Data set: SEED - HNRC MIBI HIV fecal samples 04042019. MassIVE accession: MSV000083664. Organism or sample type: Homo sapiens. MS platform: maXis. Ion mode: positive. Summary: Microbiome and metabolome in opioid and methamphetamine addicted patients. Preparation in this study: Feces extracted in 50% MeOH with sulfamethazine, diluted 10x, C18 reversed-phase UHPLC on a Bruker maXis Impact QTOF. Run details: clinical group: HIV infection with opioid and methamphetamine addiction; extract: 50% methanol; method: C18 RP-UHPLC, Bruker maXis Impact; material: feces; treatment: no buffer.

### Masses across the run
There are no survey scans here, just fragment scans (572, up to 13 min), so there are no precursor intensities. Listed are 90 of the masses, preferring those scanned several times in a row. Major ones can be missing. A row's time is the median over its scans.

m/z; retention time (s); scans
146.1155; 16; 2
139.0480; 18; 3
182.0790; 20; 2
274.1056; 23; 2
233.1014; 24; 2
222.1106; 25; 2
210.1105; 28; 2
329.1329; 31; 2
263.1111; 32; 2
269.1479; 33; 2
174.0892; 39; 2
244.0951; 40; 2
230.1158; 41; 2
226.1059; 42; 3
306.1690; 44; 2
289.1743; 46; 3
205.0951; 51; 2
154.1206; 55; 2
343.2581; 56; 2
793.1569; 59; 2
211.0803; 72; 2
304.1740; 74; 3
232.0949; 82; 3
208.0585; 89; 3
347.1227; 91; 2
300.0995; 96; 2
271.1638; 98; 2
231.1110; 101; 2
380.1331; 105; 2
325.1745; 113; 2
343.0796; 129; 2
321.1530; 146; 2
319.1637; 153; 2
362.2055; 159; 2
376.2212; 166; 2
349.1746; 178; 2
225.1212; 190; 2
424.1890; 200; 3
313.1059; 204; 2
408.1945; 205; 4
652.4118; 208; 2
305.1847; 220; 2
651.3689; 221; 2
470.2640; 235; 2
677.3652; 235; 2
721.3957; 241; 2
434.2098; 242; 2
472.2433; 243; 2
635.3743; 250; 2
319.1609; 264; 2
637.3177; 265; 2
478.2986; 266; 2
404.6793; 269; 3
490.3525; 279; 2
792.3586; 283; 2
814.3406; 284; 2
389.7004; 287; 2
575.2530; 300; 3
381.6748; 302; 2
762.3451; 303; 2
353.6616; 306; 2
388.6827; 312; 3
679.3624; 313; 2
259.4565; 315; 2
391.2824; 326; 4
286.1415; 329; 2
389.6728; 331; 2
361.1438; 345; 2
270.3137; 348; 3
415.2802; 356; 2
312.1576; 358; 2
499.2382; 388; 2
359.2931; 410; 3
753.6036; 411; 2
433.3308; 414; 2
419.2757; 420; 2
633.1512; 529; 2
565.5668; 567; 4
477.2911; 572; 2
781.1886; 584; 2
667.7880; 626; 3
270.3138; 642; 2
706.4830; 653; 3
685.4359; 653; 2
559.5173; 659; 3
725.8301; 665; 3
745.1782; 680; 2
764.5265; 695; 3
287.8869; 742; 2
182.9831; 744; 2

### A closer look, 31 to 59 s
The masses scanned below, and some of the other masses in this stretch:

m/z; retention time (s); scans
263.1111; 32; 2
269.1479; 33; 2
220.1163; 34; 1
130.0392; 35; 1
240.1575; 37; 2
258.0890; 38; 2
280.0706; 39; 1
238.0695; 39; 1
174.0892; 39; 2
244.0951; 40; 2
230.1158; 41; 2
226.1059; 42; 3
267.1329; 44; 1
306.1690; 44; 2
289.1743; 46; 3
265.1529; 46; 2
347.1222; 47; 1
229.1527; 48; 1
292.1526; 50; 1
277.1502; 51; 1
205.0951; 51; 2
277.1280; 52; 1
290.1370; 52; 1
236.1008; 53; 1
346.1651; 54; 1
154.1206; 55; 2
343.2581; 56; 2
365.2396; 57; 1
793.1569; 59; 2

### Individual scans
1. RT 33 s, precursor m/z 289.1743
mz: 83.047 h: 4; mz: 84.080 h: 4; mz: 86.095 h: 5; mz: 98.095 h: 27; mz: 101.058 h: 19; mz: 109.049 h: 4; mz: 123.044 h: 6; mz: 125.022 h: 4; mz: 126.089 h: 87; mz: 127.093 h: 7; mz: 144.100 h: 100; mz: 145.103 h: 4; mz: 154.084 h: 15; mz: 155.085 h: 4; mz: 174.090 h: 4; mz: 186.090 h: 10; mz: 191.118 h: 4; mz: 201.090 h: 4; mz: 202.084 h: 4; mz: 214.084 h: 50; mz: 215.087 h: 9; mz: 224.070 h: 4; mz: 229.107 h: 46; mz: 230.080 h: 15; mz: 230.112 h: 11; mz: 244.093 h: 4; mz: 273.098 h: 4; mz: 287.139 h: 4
Likely formula C13H24N2O5 ([M+H]+, ion C13H25N2O5+). Class: Carboxylic acids and derivatives.
Peaks:
- 186.090: C12H12NO+
- 154.084: C8H12NO2+ (loss of C5H13NO3)
- 144.100: C7H14NO2+ (loss of C6H11NO3)
- 126.089: C7H12NO+ (loss of C6H13NO4)
- 109.049: C3H9O4+ (loss of C10H16N2O)
- 101.058: C5H9O2+ (loss of C8H16N2O3)
- 98.095: C6H12N+ (loss of C7H13NO5)
- 86.095: C5H12N+
- 84.080: C5H10N+

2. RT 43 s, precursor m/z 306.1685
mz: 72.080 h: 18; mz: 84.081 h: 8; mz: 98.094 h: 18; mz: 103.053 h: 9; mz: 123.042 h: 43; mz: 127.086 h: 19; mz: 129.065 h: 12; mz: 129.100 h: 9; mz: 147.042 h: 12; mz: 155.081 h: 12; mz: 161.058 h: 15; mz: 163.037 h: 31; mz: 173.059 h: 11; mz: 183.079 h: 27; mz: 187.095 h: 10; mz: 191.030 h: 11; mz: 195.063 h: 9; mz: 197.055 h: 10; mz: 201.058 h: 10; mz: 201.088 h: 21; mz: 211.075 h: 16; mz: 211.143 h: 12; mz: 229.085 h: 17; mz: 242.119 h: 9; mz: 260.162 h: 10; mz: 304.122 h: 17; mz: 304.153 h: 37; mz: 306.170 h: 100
Losses from the precursor: CH2O2 to 260.162. Small ions: 84.081 C5H10N+, 72.080 C4H10N+. Possible markers: 84.081 (lysine or pipecolate immonium). No formula scored well. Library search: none.

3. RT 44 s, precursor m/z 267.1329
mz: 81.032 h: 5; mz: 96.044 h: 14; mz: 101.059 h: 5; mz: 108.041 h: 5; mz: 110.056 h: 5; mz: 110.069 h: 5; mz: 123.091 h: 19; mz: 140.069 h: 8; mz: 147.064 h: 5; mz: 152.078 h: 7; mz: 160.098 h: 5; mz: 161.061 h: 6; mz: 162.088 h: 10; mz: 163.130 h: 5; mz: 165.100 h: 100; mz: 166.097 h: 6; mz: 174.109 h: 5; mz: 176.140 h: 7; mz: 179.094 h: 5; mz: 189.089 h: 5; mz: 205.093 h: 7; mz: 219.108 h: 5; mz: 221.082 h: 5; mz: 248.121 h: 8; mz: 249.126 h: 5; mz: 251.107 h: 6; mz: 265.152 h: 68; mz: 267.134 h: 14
Ion formula probably C13H19N2O4+. This ion alone may not settle the call.
Peaks:
- 267.134: C13H19N2O4+ (precursor)
- 189.089: C12H13O2+ (loss of CH6N2O2)
- 174.109: C8H16NO3+ (loss of C5H3NO)
- 165.100: C9H13N2O+ (loss of C4H6O3)
- 147.064: C6H11O4+ (loss of C7H8N2)
- 140.069: C7H10NO2+ (loss of C6H9NO2)
- 123.091: C7H11N2+ (loss of C6H8O4)
- 101.059: C5H9O2+ (loss of C8H10N2O2)
- 96.044: C5H6NO+ (loss of C8H13NO3)
- 81.032: C5H5O+ (loss of C8H14N2O3)

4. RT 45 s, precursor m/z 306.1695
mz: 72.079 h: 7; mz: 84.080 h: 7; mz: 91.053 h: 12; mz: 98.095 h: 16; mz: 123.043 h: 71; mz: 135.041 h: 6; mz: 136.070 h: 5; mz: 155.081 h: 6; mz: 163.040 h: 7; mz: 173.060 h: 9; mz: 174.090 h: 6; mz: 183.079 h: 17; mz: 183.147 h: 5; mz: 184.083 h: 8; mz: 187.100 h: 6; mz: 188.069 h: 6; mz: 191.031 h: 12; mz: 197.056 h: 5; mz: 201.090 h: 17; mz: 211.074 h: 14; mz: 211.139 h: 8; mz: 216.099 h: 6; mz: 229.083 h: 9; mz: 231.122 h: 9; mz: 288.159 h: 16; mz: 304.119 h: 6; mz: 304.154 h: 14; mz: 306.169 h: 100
Ion formula probably C17H24NO4+.
Peaks:
- 306.169: C17H24NO4+ (precursor)
- 229.083: C14H13O3+
- 216.099: C13H14NO2+ (loss of C4H10O2)
- 211.074: C14H11O2+
- 201.090: C13H13O2+ (loss of C4H11NO2)
- 191.031: C10H7O4+ (loss of C7H17N)
- 188.069: C11H10NO2+ (loss of C6H14O2)
- 174.090: C11H12NO+ (loss of C6H12O3)
- 135.041: C8H7O2+ (loss of C9H17NO2)
- 123.043: C7H7O2+ (loss of C10H17NO2)
- 98.095: C6H12N+
- 91.053: C7H7+
- 84.080: C5H10N+
- 72.079: C4H10N+

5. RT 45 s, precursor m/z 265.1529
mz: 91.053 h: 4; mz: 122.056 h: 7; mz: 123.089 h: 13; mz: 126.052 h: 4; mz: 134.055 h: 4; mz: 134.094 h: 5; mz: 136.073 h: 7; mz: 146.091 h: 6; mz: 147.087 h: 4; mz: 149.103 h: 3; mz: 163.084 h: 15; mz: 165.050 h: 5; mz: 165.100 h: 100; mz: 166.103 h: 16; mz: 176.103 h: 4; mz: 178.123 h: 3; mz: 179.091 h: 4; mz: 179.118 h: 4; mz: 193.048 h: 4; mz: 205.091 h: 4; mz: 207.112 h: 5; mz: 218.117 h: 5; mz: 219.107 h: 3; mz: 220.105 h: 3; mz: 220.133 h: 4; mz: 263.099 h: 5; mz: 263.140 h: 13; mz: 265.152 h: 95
Candidate ion formulas, none certain: C14H21N2O3+ 0.70. If C14H21N2O3+: peaks explained: 220.133 C13H18NO2+, 218.117 C13H16NO2+, 207.112 C11H15N2O2+, 165.100 C9H13N2O+, 163.084 C9H11N2O+, 134.094 C9H12N+, 123.089 C7H11N2+, 91.053 C7H7+. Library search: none.

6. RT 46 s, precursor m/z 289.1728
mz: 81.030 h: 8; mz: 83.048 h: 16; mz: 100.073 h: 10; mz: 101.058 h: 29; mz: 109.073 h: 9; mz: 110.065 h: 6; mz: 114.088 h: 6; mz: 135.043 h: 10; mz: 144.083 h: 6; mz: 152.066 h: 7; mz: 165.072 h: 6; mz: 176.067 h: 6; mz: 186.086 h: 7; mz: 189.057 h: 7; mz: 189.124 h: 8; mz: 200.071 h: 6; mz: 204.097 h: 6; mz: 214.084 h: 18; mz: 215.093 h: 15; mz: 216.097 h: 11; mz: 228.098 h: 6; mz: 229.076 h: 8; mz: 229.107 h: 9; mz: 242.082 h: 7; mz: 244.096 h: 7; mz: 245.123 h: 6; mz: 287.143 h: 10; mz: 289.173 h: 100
Ion formula probably C13H25N2O5+. This scan alone may not settle the call.

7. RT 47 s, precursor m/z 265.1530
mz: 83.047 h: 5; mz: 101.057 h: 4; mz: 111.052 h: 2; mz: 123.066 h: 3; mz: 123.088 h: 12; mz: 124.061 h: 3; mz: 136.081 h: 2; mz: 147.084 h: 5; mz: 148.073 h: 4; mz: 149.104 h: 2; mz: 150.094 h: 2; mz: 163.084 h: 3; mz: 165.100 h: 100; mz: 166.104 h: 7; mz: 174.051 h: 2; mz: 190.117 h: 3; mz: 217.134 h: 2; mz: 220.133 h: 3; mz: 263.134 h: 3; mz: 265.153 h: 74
Candidate ion formulas, none certain: C14H21N2O3+ 0.49. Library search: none.

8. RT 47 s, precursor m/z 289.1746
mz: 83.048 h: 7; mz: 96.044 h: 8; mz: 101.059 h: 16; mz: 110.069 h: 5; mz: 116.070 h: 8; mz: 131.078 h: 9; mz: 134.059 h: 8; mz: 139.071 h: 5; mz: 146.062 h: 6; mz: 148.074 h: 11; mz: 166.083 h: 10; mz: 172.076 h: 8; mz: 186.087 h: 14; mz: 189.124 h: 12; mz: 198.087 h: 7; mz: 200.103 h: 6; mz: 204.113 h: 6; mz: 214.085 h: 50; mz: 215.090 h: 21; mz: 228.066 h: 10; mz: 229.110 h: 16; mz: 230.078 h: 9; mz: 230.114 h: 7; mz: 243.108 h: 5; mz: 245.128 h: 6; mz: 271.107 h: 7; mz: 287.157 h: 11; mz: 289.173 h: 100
Ion formula probably C13H25N2O5+. This scan alone may not settle the call.

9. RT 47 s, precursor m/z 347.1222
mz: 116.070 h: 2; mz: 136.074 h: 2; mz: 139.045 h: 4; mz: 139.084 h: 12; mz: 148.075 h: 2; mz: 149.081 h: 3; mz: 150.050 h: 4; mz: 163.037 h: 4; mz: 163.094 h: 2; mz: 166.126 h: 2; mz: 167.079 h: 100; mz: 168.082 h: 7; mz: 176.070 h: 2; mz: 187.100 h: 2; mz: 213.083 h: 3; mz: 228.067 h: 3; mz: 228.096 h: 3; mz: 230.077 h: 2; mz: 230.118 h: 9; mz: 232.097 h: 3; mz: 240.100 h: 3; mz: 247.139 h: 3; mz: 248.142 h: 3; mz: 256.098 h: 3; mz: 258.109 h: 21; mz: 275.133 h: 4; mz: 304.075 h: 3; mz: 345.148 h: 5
Likely formula C17H18N2O6 ([M+H]+, ion C17H19N2O6+).
Peaks:
- 258.109: C15H16NO3+ (loss of C2H3NO3)
- 167.079: C8H11N2O2+ (loss of C9H8O4)
- 163.037: C9H7O3+ (loss of C8H12N2O3)
- 139.084: C7H11N2O+

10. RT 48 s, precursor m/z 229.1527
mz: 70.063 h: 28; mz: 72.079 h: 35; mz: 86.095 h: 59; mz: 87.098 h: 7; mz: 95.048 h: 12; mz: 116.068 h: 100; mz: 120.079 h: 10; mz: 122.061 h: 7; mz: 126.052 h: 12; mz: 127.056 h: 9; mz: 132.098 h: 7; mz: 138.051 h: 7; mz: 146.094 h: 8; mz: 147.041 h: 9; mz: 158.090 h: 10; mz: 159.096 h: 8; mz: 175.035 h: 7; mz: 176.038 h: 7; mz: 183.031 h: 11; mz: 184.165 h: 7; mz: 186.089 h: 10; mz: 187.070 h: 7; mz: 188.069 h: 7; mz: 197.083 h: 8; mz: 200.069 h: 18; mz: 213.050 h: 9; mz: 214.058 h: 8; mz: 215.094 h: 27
Likely formula C11H20N2O3 ([M+H]+, ion C11H21N2O3+). Class: Carboxylic acids and derivatives.
Possible structures for C11H20N2O3 [M+H]+ (probability):
- Leucylproline, CC(C)CC(N)C(=O)N1CCCC1C(=O)O (0.15)
- H-Ile-Pro-OH, CCC(C)C(N)C(=O)N1CCCC1C(=O)O (0.13)
- none of these (0.72)
Peaks:
- 146.094: C10H12N+
- 120.079: C8H10N+
- 116.068: C5H10NO2+ (loss of C6H11NO)
- 95.048: C6H7O+ (loss of C5H14N2O2)
- 86.095: C5H12N+ (loss of C6H9NO3)
- 72.079: C4H10N+ (loss of C7H11NO3)
- 70.063: C4H8N+ (loss of C7H13NO3)

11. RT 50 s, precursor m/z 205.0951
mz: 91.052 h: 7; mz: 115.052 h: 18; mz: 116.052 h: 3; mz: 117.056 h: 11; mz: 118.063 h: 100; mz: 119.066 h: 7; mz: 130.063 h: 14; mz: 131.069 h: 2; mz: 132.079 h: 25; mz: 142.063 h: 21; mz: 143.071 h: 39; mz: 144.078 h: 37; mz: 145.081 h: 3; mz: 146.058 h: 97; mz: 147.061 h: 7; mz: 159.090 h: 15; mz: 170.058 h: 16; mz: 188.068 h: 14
Putatively Tryptophan (C11H12N2O2, [M+H]+): c12ccccc1c(CC(N)C(=O)O)c[nH]2. Belongs to Organoheterocyclic compounds > Indoles and derivatives.
Peaks:
- 188.068: C11H10NO2+ (loss of NH3)
- 170.058: C11H8NO+ (loss of H2O + NH3)
- 159.090: C10H11N2+ tryptophan immonium
- 146.058: C9H8NO+ (loss of C2H5NO)
- 144.078: C10H10N+ (loss of CH3NO2)
- 142.063: C10H8N+ (loss of CH5NO2)
- 132.079: C9H10N+ (*Cc1c[nH]c2ccccc12)
- 130.063: C9H8N+ indolylmethyl (quinolinium)
- 118.063: C8H8N+ (*c1c[nH]c2ccccc12)
- 115.052: C9H7+ (loss of C2H6N2O2)
- 91.052: C7H7+ (loss of C4H6N2O2)

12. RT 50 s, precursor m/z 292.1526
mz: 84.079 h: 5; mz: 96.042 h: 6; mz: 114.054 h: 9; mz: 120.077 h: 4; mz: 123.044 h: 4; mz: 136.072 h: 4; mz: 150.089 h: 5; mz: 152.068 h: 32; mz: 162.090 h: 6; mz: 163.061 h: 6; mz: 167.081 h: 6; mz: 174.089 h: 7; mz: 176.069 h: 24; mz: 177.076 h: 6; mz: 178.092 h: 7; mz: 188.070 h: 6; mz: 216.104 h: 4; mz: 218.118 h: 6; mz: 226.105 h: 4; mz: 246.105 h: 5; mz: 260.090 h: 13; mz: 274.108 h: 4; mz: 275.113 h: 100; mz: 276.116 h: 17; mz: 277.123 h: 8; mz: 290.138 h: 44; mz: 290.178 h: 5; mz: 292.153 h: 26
Ion formula probably C16H22NO4+.

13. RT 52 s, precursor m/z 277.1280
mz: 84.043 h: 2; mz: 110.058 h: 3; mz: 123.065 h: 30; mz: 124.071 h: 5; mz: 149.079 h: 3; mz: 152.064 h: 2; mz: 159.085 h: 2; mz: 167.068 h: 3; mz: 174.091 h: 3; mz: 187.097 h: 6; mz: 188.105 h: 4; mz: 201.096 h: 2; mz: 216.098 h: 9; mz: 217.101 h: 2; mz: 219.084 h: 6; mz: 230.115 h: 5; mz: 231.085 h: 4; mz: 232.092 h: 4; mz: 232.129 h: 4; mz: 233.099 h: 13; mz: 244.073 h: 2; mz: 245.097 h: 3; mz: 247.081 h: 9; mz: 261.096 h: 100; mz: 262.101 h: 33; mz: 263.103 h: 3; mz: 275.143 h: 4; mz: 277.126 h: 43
Likely formula C13H16N4O3 ([M+H]+, ion C13H17N4O3+). Class: Phenols.
Possible structures for C13H16N4O3 [M+H]+ (probability):
- 4-Desmethyltrimethoprim, COc1cc(Cc2cnc(N)nc2N)cc(OC)c1O (0.27)
- 3-Desmethyltrimethoprim, COc1cc(Cc2cnc(N)nc2N)cc(O)c1OC (0.10)
- 5-[(2,6-diaminopyrimidin-4-yl)methyl]-2,3-dimethoxyphenol, COc1cc(Cc2cc(=N)[nH]c(=N)[nH]2)cc(O)c1OC (in silico) (0.03)
- none of these (0.60)
Peaks:
- 277.126: C13H17N4O3+ (precursor)
- 261.096: C12H13N4O3+ (loss of CH4)
- 247.081: C11H11N4O3+ (loss of C2H6)
- 233.099: C11H13N4O2+ (loss of C2H4O)
- 231.085: C11H11N4O2+ (loss of C2H6O)
- 123.065: C5H7N4+ (loss of C8H10O3)

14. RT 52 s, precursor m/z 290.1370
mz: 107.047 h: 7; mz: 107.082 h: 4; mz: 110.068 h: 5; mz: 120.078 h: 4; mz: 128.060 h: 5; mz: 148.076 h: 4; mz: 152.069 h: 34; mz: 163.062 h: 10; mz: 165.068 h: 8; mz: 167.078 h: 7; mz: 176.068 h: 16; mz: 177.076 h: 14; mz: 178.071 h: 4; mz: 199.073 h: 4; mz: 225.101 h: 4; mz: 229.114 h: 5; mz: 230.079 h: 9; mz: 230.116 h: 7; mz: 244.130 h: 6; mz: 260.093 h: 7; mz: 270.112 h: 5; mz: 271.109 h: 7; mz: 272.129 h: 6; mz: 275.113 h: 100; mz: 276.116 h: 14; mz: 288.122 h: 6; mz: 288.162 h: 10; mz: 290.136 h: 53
Likely formula C16H19NO4 ([M+H]+, ion C16H20NO4+).
Peaks:
- 290.136: C16H20NO4+ (precursor)
- 244.130: C15H18NO2+ (loss of CH2O2)
- 230.116: C14H16NO2+ (loss of C2H4O2)
- 230.079: C13H12NO3+ (loss of C3H8O)
- 199.073: C13H11O2+ (loss of C3H9NO2)
- 176.068: C10H10NO2+ (loss of C6H10O2)
- 165.068: C13H9+
- 152.069: C8H10NO2+ (loss of C8H10O2)
- 107.047: C7H7O+ (loss of C9H13NO3)

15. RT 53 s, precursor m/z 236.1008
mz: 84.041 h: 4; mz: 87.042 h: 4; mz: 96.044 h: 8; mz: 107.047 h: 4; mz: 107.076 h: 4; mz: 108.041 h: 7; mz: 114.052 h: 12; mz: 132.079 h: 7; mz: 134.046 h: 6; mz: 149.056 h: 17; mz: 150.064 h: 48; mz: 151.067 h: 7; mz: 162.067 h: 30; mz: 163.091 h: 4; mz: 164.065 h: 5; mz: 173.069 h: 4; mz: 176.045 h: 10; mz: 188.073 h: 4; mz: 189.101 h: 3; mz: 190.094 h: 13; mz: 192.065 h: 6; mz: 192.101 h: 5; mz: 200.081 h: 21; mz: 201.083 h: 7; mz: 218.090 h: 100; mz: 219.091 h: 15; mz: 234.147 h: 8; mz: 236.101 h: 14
Likely formula C11H13N3O3 ([M+H]+, ion C11H14N3O3+). Class: Carboxylic acids and derivatives.
Possible structures for C11H13N3O3 [M+H]+ (probability):
- O=C(O)CCCNc1nc2ccc(O)cc2[nH]1 (in silico) (0.18)
- none of these (0.82)
Peaks:
- 236.101: C11H14N3O3+ (precursor)
- 218.090: C11H12N3O2+ (loss of H2O)
- 200.081: C11H10N3O+ (loss of 2 H2O)
- 192.065: C10H10NO3+ (loss of CH4N2)
- 190.094: C10H12N3O+ (loss of CH2O2)
- 176.045: C8H6N3O2+ (loss of C3H8O)
- 150.064: C7H8N3O+ (loss of C4H6O2)
- 132.079: C9H10N+ (loss of C2H4N2O3)
- 114.052: C5H8NO2+ (loss of C6H6N2O)
- 107.047: C7H7O+ (loss of C4H7N3O2)
- 96.044: C5H6NO+ (loss of C6H8N2O2)

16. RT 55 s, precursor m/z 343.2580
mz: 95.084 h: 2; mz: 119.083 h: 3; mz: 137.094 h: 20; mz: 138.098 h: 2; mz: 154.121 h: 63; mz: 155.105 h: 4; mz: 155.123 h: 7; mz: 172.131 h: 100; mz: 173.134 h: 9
The ion is C18H35N2O4+. Class: Carboxylic acids and derivatives.
Peaks:
- 172.131: C9H18NO2+ (loss of C9H17NO2)
- 154.121: C9H16NO+ (loss of C9H19NO3)
- 137.094: C9H13O+

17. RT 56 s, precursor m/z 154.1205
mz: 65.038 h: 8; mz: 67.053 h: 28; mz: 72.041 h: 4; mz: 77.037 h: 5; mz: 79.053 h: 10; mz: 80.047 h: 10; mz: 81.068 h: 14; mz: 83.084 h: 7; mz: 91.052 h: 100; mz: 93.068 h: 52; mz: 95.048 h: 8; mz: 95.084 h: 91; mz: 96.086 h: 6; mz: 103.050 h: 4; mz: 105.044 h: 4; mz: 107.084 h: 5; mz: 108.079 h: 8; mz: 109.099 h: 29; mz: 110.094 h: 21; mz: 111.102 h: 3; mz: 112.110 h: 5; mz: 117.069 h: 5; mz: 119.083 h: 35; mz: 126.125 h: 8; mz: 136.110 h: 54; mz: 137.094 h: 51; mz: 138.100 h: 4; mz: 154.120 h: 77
[M+H-H2O]+ of C9H17NO2; best candidate, uncertain: gabapentin, NCC1(CC(=O)O)CCCCC1.
Possible structures for C9H17NO2 [M+H-H2O]+ (probability):
- gabapentin, NCC1(CC(=O)O)CCCCC1 (0.68)
- none of these (0.32)
Peaks:
- 154.120: C9H16NO+ (precursor)
- 137.094: C9H13O+ (loss of NH3)
- 136.110: C9H14N+ (loss of H2O)
- 119.083: C9H11+ (loss of H2O + NH3)
- 112.110: C7H14N+ (loss of C2H2O)
- 110.094: C7H12N+ (loss of C2H4O)
- 109.099: C8H13+ (loss of CH3NO)
- 108.079: C7H10N+ (loss of C2H6O)
- 107.084: C8H11+ (loss of CH5NO)
- 95.084: C7H11+ (loss of C2H5NO)
- 95.048: C6H7O+ (loss of C3H9N)
- 91.052: C7H7+
- 83.084: C6H11+ (loss of C3H5NO)
- 81.068: C6H9+ (loss of C3H7NO)
- 80.047: C5H6N+ (loss of C4H10O)
- 79.053: C6H7+ (loss of C3H9NO)
- 77.037: C6H5+
- 67.053: C5H7+ (loss of C4H9NO)
- 65.038: C5H5+ (loss of C4H11NO)

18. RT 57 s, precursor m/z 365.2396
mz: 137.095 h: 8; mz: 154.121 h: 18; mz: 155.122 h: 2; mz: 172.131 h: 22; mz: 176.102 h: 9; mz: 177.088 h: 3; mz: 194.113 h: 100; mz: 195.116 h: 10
Appears at about the same time as scan 17, and the two masses fit one molecule, C9H17NO2, as [M+H-H2O]+ there and [2M+Na]+ here. So this ion is probably C18H34N2NaO4+.
Peaks:
- 194.113: C9H17NNaO2+ (loss of C9H17NO2)
- 176.102: C9H15NNaO+ (loss of C9H19NO3)
- 172.131: C9H18NO2+ (loss of C9H16NNaO2)
- 154.121: C9H16NO+
- 137.095: C9H13O+

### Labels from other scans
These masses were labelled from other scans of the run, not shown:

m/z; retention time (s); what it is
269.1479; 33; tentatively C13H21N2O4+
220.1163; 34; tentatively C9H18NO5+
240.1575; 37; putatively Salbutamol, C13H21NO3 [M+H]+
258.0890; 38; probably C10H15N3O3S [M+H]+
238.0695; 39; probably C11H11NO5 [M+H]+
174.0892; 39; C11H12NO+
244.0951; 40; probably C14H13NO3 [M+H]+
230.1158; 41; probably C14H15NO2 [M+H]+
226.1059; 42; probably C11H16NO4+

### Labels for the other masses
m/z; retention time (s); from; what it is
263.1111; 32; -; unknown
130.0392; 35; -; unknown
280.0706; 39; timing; probably [M+Na]+ of the molecule that gives 258.0890 (C10H15N3O3S)
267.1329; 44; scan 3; tentatively C13H19N2O4+
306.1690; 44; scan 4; tentatively C17H24NO4+
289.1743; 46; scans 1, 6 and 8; probably C13H24N2O5 [M+H]+
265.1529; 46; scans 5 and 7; unknown
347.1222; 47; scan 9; probably C17H18N2O6 [M+H]+
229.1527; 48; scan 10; probably C11H20N2O3 [M+H]+
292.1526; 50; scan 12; tentatively C16H22NO4+
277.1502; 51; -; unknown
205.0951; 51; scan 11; putatively Tryptophan, C11H12N2O2 [M+H]+
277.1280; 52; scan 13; probably C13H16N4O3 [M+H]+
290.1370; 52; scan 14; probably C16H19NO4 [M+H]+
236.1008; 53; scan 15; probably C11H13N3O3 [M+H]+
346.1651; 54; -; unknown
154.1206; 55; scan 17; tentatively gabapentin, C9H17NO2 [M+H-H2O]+
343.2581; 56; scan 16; C18H35N2O4+
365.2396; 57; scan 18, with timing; probably [2M+Na]+ of the molecule that gives 154.1206 (tentatively gabapentin)
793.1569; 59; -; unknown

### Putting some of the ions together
- At 38 s, 2 masses probably come from one molecule, C10H15N3O3S: 258.0890 [M+H]+ and 280.0706 [M+Na]+.
- At 55 s, 2 masses probably come from one molecule, tentatively gabapentin (C9H17NO2): 154.1206 [M+H-H2O]+ and 365.2396 [2M+Na]+.